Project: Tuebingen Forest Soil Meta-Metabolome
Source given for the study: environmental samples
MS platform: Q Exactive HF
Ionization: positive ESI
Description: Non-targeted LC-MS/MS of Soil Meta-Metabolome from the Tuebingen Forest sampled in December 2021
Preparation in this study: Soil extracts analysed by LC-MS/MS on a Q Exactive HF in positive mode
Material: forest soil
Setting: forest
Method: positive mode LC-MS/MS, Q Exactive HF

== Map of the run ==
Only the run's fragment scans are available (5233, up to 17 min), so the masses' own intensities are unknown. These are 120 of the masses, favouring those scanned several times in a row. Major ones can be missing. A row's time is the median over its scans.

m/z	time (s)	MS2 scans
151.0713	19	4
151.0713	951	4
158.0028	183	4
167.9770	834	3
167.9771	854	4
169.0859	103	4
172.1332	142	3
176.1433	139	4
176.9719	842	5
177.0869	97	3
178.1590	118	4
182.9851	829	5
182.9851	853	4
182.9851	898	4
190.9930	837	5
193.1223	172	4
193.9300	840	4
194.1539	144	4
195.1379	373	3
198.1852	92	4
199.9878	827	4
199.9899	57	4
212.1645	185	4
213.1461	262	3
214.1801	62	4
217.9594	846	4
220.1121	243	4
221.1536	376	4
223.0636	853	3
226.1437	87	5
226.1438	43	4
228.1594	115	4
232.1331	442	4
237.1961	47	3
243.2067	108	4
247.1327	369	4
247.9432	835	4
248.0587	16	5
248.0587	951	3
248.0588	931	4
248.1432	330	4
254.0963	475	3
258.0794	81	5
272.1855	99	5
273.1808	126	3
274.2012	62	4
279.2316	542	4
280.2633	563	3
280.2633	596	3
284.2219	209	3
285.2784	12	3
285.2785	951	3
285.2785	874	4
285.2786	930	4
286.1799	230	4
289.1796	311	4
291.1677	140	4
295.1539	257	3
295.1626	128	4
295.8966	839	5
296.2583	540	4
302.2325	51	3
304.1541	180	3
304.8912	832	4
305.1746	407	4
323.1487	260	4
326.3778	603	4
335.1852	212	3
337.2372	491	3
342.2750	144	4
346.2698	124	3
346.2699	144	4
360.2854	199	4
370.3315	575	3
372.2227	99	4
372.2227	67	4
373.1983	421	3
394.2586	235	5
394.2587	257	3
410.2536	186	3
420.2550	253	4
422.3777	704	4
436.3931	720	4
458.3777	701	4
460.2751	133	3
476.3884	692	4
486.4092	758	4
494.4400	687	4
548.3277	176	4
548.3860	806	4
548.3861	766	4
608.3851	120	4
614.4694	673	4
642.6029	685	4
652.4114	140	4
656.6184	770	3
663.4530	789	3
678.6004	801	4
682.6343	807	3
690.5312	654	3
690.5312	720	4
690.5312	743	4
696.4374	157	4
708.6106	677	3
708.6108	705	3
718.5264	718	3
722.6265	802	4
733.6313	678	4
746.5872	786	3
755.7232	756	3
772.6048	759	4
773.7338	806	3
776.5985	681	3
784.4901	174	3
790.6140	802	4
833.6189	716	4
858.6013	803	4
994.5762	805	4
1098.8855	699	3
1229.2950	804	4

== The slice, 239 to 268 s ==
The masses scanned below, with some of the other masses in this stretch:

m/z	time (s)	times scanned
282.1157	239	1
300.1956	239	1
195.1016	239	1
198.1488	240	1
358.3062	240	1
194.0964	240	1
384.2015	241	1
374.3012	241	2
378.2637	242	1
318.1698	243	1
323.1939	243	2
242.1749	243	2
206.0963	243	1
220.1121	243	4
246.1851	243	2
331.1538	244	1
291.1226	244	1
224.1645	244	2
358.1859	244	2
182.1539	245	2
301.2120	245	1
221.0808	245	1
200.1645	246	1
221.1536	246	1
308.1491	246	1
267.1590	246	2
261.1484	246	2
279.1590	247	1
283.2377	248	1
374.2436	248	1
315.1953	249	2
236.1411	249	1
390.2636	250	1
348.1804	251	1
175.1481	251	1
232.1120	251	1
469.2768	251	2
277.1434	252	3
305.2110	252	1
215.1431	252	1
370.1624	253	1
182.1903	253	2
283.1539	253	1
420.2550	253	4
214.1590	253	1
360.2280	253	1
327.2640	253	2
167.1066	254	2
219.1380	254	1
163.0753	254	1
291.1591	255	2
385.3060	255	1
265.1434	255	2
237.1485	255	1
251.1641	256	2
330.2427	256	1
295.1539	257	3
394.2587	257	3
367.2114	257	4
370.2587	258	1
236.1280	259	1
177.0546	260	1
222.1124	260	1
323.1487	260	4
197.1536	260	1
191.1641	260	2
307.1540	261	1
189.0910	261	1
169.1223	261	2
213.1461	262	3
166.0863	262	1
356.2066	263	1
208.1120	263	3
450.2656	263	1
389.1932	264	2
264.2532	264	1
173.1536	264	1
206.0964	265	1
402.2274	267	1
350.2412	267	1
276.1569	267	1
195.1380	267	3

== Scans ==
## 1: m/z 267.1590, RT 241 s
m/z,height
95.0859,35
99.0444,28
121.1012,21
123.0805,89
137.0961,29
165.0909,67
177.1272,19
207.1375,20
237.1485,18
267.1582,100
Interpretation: Composition C15H23O4+; not identified further.
Ranked candidates for C15H22O4 [M+H]+:
- CC1=COC2OC3(C)CCC4C(C)CCC1C24OO3 (5%)
- Deoxyartemisinin, CC1CCC2C(C)C(=O)OC3OC4(C)CCC1C32O4 (4%)
- Sporol, CC12CCC3(CO1)C1(C2)OC2CC(CO)(O1)C3(C)C2 (3%)
- CC1C2(O)CC34CC(=O)OC3(CCC4C)C1(C)CO2 (3%)
- something else (85%)

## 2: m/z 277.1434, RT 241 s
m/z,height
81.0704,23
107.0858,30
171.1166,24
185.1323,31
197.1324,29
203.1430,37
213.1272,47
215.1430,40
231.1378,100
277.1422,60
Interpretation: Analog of parthenolide (C=C1C(=O)OC2C1CCC(C)=CCCC1(C)OC21); mass difference +27.9949, +CO. Formula C16H20O4, [M+H]+. The link is tentative.

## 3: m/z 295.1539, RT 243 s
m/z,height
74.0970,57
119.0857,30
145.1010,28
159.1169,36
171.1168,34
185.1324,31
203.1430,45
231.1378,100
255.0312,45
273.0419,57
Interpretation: Likely formula C16H22O5 ([M+H]+, ion C16H23O5+).

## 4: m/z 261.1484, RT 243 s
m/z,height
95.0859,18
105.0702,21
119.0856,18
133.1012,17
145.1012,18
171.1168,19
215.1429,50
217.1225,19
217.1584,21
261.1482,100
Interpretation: Peaks explained: 217.1584 C15H21O+, 215.1429 C15H19O+, 105.0702 C8H9+. Composition C16H21O3+; not identified further.

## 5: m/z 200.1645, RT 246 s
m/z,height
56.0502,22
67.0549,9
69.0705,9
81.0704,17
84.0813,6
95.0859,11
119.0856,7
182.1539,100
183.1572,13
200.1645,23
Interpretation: Fragment formulas: 182.1539 C11H20NO+, 81.0704 C6H9+, 56.0502 C3H6N+. Composition C11H22NO2+; not identified further.

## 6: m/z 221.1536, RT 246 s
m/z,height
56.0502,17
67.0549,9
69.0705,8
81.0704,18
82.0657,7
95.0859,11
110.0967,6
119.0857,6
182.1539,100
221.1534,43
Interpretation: Assigned product ions: 95.0859 C7H11+, 81.0704 C6H9+, 67.0549 C5H7+. Composition C14H21O2+; not identified further. Much of the strong signal is not assigned to this ion.

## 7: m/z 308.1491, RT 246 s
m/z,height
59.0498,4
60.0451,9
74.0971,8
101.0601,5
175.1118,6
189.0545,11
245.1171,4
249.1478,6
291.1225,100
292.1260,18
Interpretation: Assigned ions: 291.1225 C16H19O5+, 189.0545 C11H9O3+, 175.1118 C12H15O+, 101.0601 C5H9O2+. Composition C16H22NO5+; not identified further.

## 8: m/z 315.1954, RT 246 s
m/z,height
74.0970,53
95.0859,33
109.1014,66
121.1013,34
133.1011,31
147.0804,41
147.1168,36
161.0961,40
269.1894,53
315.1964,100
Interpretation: Assigned ions: 269.1894 C19H25O+, 161.0961 C11H13O+, 147.0804 C10H11O+, 109.1014 C8H13+, 95.0859 C7H11+. Composition C20H27O3+; not identified further.

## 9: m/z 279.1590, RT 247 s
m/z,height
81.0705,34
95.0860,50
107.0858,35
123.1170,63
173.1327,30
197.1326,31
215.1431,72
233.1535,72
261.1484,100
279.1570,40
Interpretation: Fragment formulas: 261.1484 C16H21O3+, 233.1535 C15H21O2+, 215.1431 C15H19O+, 123.1170 C9H15+. Likely formula C16H22O4 ([M+H]+, ion C16H23O4+).

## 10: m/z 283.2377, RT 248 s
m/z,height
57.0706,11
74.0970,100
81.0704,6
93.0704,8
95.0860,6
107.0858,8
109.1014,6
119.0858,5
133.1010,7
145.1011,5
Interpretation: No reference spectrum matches. Formula candidates: C16H31N2O2+ 0.47. Small ions: 107.0858 C8H11+, 95.0860 C7H11+, 93.0704 C7H9+, 81.0704 C6H9+, 74.0970 C4H12N+.

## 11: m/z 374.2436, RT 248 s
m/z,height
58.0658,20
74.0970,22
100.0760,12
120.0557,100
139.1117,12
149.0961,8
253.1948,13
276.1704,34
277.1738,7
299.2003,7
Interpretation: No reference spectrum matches. Formula candidates: C21H32N3O3+ 0.67. The first would be C21H31N3O3 as [M+H]+. Under C21H32N3O3+: assigned product ions: 276.1704 C15H22N3O2+, 120.0557 C6H6N3+, 74.0970 C4H12N+.

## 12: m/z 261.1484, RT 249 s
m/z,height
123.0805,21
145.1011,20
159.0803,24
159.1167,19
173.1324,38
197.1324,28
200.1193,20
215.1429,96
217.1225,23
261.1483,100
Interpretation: Composition C16H21O3+; not identified further.

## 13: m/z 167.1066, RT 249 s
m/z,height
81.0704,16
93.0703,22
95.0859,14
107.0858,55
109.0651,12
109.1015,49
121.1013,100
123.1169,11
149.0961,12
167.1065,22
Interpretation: Composition C10H15O2+; not identified further.

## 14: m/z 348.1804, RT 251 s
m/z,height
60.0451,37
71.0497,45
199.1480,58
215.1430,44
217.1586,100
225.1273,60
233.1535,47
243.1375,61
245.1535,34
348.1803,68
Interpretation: Fragment formulas: 243.1375 C16H19O2+, 225.1273 C16H17O+, 217.1586 C15H21O+, 199.1480 C15H19+. Likely formula C19H25NO5 ([M+H]+, ion C19H26NO5+).

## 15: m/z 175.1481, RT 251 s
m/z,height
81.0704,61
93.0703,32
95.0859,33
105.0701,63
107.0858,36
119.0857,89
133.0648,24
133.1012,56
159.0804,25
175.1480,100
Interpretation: Fragment formulas: 119.0857 C9H11+, 105.0701 C8H9+, 81.0704 C6H9+. Composition C13H19+; not identified further.

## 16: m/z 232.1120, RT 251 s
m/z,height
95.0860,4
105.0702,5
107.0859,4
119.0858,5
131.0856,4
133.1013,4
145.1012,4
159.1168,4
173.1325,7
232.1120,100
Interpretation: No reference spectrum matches. No formula scored well. Small ions: 107.0859 C8H11+, 95.0860 C7H11+.

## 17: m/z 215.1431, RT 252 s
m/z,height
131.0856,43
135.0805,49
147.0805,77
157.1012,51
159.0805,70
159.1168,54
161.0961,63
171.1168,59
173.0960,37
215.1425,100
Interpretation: Composition C15H19O+; not identified further.

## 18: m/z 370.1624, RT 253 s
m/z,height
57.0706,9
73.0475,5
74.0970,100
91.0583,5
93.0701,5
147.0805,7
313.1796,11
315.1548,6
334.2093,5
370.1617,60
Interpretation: Elutes with scan 14, and together they fit one molecule, C19H25NO5, as [M+H]+ there and [M+Na]+ here. That would make the ion C19H25NNaO5+.

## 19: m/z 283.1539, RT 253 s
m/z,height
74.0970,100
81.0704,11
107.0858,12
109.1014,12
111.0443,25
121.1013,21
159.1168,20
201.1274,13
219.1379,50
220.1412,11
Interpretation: Likely formula C15H22O5 ([M+H]+, ion C15H23O5+).

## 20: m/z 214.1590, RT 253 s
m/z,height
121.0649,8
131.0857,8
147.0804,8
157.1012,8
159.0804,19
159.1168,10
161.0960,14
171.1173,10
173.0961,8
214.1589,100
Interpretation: Ion formula probably C15H20N+.

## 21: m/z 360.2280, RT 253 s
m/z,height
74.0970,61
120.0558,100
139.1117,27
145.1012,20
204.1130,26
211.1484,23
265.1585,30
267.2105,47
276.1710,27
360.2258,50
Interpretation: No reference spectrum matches. No formula scored well. Small ions: 139.1117 C9H15O+, 120.0558 C6H6N3+.

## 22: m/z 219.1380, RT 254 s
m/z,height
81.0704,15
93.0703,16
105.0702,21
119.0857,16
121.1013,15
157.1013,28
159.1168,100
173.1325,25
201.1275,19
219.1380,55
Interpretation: Assigned ions: 173.1325 C13H17+, 157.1013 C12H13+. Composition C14H19O2+; not identified further.

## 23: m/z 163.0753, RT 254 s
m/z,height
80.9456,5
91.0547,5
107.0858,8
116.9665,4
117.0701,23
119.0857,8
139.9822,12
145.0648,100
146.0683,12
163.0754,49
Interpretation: Composition C10H11O2+; not identified further.

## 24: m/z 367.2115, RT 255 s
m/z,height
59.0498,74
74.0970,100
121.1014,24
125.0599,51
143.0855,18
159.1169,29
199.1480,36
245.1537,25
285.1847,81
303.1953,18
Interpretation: Likely formula C20H30O6 ([M+H]+, ion C20H31O6+).

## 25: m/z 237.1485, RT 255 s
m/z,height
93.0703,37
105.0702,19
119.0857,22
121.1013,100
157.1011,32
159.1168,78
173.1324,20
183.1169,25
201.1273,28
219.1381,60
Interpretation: Fragments: 219.1381 C14H19O2+, 201.1273 C14H17O+, 183.1169 C14H15+, 157.1011 C12H13+, 119.0857 C9H11+, 93.0703 C7H9+. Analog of 7-methylidene-10-oxo-4-propan-2-ylundec-5-enoic acid (C=C(C=CC(CCC(=O)O)C(C)C)CCC(C)=O); mass difference -16.0313, -CH4. Ion C14H21O3+, neutral C14H20O3. The scaffold is a hypothesis.

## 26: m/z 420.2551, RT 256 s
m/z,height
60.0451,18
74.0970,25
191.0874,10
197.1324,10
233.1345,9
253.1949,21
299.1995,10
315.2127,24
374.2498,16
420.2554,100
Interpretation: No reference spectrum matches. No formula scored well. Neutral losses: CH2O2 to 374.2498. Small ions: 74.0970 C4H12N+.

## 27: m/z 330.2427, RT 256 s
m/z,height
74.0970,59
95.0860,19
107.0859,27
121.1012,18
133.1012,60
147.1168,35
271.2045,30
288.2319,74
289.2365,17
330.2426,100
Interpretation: Composition C21H32NO2+; not identified further.

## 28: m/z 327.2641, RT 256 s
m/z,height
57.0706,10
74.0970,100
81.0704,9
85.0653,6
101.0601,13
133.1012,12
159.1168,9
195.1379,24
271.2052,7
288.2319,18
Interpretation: Ion formula probably C18H35N2O3+. Another ion of the same compound would help confirm this.

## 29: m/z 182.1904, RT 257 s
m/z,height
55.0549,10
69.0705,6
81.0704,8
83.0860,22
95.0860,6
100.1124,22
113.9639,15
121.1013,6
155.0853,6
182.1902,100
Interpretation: Fragment formulas: 100.1124 C6H14N+, 95.0860 C7H11+, 83.0860 C6H11+, 81.0704 C6H9+, 69.0705 C5H9+, 55.0549 C4H7+. Composition C12H24N+; not identified further.

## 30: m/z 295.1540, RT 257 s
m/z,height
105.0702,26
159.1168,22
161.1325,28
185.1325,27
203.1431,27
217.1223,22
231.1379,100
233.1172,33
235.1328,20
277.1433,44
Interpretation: Assigned product ions: 277.1433 C16H21O4+, 231.1379 C15H19O2+. Likely formula C16H22O5 ([M+H]+, ion C16H23O5+).

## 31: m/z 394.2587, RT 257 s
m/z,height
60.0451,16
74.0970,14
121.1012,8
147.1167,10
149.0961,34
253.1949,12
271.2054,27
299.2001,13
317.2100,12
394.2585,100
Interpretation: Assigned product ions: 271.2054 C19H27O+, 149.0961 C10H13O+. Composition C22H36NO5+; not identified further.

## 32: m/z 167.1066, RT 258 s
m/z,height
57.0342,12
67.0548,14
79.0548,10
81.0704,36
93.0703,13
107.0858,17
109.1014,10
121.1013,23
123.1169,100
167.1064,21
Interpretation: Assigned ions: 123.1169 C9H15+, 107.0858 C8H11+, 93.0703 C7H9+, 81.0704 C6H9+, 67.0548 C5H7+, 57.0342 C3H5O+. Composition C10H15O2+; not identified further.

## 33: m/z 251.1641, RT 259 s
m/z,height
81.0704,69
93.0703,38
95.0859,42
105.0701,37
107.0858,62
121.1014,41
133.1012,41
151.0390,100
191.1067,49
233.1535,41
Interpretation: Fragment formulas: 191.1067 C12H15O2+, 107.0858 C8H11+, 81.0704 C6H9+. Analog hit: 2-Methyl-6-methylidene-9-propan-2-yl-11-oxatricyclo[6.2.1.01,5]undecan-8-ol | C=C1CC2(O)OC3(CC2C(C)C)C(C)CCC13 | [M+H-H2O]+ | delta +31.9898 | +O2. That gives C15H23O3+. The scaffold is a hypothesis.

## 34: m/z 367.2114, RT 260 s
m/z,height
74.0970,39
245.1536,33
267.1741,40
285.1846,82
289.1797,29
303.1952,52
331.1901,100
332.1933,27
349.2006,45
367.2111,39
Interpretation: Assigned ions: 331.1901 C20H27O4+, 303.1952 C19H27O3+, 285.1846 C19H25O2+. Likely formula C20H30O6 ([M+H]+, ion C20H31O6+).

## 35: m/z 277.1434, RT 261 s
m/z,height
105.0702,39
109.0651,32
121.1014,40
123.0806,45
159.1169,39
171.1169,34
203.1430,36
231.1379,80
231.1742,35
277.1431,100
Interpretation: Peaks explained: 231.1379 C15H19O2+, 123.0806 C8H11O+, 105.0702 C8H9+. Composition C16H21O4+; not identified further.

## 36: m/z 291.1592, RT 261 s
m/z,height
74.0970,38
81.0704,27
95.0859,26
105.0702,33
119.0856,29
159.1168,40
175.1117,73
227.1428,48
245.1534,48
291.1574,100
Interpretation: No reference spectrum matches. No formula scored well. Neutral losses: CH2O2 to 245.1534, CH2O2 + H2O to 227.1428. Small ions: 119.0856 C9H11+, 105.0702 C8H9+, 95.0859 C7H11+, 81.0704 C6H9+, 74.0970 C4H12N+.

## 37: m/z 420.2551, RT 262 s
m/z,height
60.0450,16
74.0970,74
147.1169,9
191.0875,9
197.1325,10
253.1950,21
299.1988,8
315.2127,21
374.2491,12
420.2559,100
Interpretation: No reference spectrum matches. No formula scored well. Neutral losses: CH2O2 to 374.2491. Small ions: 74.0970 C4H12N+.

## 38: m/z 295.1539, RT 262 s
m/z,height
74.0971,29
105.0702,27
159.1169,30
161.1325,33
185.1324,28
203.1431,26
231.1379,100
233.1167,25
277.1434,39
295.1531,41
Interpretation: Likely formula C16H22O5 ([M+H]+, ion C16H23O5+).

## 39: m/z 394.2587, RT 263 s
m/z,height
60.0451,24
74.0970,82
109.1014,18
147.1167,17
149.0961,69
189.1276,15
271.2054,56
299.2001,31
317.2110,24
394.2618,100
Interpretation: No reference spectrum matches. Formula candidates: C22H36NO5+ 0.84. Under C22H36NO5+: assigned product ions: 271.2054 C19H27O+, 149.0961 C10H13O+, 74.0970 C4H12N+.

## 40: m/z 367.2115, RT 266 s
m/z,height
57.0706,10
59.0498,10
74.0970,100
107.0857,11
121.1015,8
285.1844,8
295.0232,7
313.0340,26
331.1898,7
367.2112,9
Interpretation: Assigned product ions: 285.1844 C19H25O2+, 107.0857 C8H11+, 59.0498 C3H7O+, 57.0706 C4H9+. Likely formula C20H30O6 ([M+H]+, ion C20H31O6+). Much of the strong signal is not assigned to this ion.

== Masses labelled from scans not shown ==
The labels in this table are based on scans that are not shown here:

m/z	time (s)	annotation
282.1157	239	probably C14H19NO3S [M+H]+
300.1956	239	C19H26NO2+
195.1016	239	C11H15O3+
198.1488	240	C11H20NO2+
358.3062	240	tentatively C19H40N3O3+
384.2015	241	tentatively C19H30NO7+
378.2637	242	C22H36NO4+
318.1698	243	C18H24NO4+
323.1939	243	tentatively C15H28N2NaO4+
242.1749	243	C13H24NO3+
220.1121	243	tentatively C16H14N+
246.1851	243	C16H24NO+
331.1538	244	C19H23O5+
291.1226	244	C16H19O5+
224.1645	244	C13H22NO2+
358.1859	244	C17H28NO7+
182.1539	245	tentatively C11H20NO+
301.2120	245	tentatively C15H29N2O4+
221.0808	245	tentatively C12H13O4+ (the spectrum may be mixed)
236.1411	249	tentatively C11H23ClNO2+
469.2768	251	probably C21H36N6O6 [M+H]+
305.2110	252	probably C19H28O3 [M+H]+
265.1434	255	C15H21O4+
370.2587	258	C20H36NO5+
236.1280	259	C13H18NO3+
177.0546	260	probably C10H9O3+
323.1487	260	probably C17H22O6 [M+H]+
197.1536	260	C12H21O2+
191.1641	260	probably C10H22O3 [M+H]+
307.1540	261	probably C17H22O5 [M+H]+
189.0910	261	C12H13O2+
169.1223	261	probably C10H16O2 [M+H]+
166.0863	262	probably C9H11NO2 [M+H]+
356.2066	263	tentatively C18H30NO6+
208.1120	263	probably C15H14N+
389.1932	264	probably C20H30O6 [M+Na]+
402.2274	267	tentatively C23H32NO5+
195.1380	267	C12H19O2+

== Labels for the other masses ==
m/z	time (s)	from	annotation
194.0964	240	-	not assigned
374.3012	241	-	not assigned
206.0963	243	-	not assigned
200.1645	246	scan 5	C11H22NO2+
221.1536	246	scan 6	probably C14H21O2+ (the spectrum may be mixed)
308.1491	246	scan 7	C16H22NO5+
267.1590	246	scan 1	C15H23O4+
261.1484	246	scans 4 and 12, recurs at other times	C16H21O3+ (perhaps background, or a peak's tail)
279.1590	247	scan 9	probably C16H22O4 [M+H]+
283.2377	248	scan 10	not assigned
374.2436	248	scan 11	not assigned
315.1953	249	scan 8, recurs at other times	C20H27O3+ (perhaps background, or a peak's tail)
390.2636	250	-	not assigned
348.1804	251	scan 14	probably C19H25NO5 [M+H]+
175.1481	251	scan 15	C13H19+
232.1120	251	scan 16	not assigned
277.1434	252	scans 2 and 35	probably C16H20O4 [M+H]+
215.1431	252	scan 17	C15H19O+
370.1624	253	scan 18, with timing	probably [M+Na]+ of the molecule that gives 348.1804 (C19H25NO5)
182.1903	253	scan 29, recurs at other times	probably C12H24N+ (perhaps background, or a peak's tail)
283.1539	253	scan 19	probably C15H22O5 [M+H]+
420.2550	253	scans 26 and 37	not assigned
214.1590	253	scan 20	tentatively C15H20N+
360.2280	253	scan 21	not assigned
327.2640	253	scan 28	tentatively C18H35N2O3+
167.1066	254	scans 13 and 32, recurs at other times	C10H15O2+ (perhaps background, or a peak's tail)
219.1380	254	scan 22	C14H19O2+
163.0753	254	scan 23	C10H11O2+
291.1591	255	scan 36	not assigned
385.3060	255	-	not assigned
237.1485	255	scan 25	C14H21O3+
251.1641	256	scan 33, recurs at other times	C15H23O3+ (perhaps background, or a peak's tail)
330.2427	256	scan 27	C21H32NO2+
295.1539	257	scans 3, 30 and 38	probably C16H22O5 [M+H]+
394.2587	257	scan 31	C22H36NO5+
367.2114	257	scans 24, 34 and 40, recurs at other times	probably C20H30O6 [M+H]+ (perhaps background, or a peak's tail)
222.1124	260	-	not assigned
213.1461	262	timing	probably [M+Na]+ of the molecule that gives 191.1641 (C10H22O3)
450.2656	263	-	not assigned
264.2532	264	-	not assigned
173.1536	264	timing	probably [M+H-H2O]+ of the molecule that gives 191.1641 (C10H22O3)
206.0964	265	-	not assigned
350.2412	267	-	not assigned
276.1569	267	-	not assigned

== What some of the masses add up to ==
- At 251 s, 2 masses probably come from one molecule, C19H25NO5: 348.1804 [M+H]+ and 370.1624 [M+Na]+.
- At 260 s, 3 masses probably come from one molecule, C10H22O3: 191.1641 [M+H]+, 213.1461 [M+Na]+ and 173.1536 [M+H-H2O]+.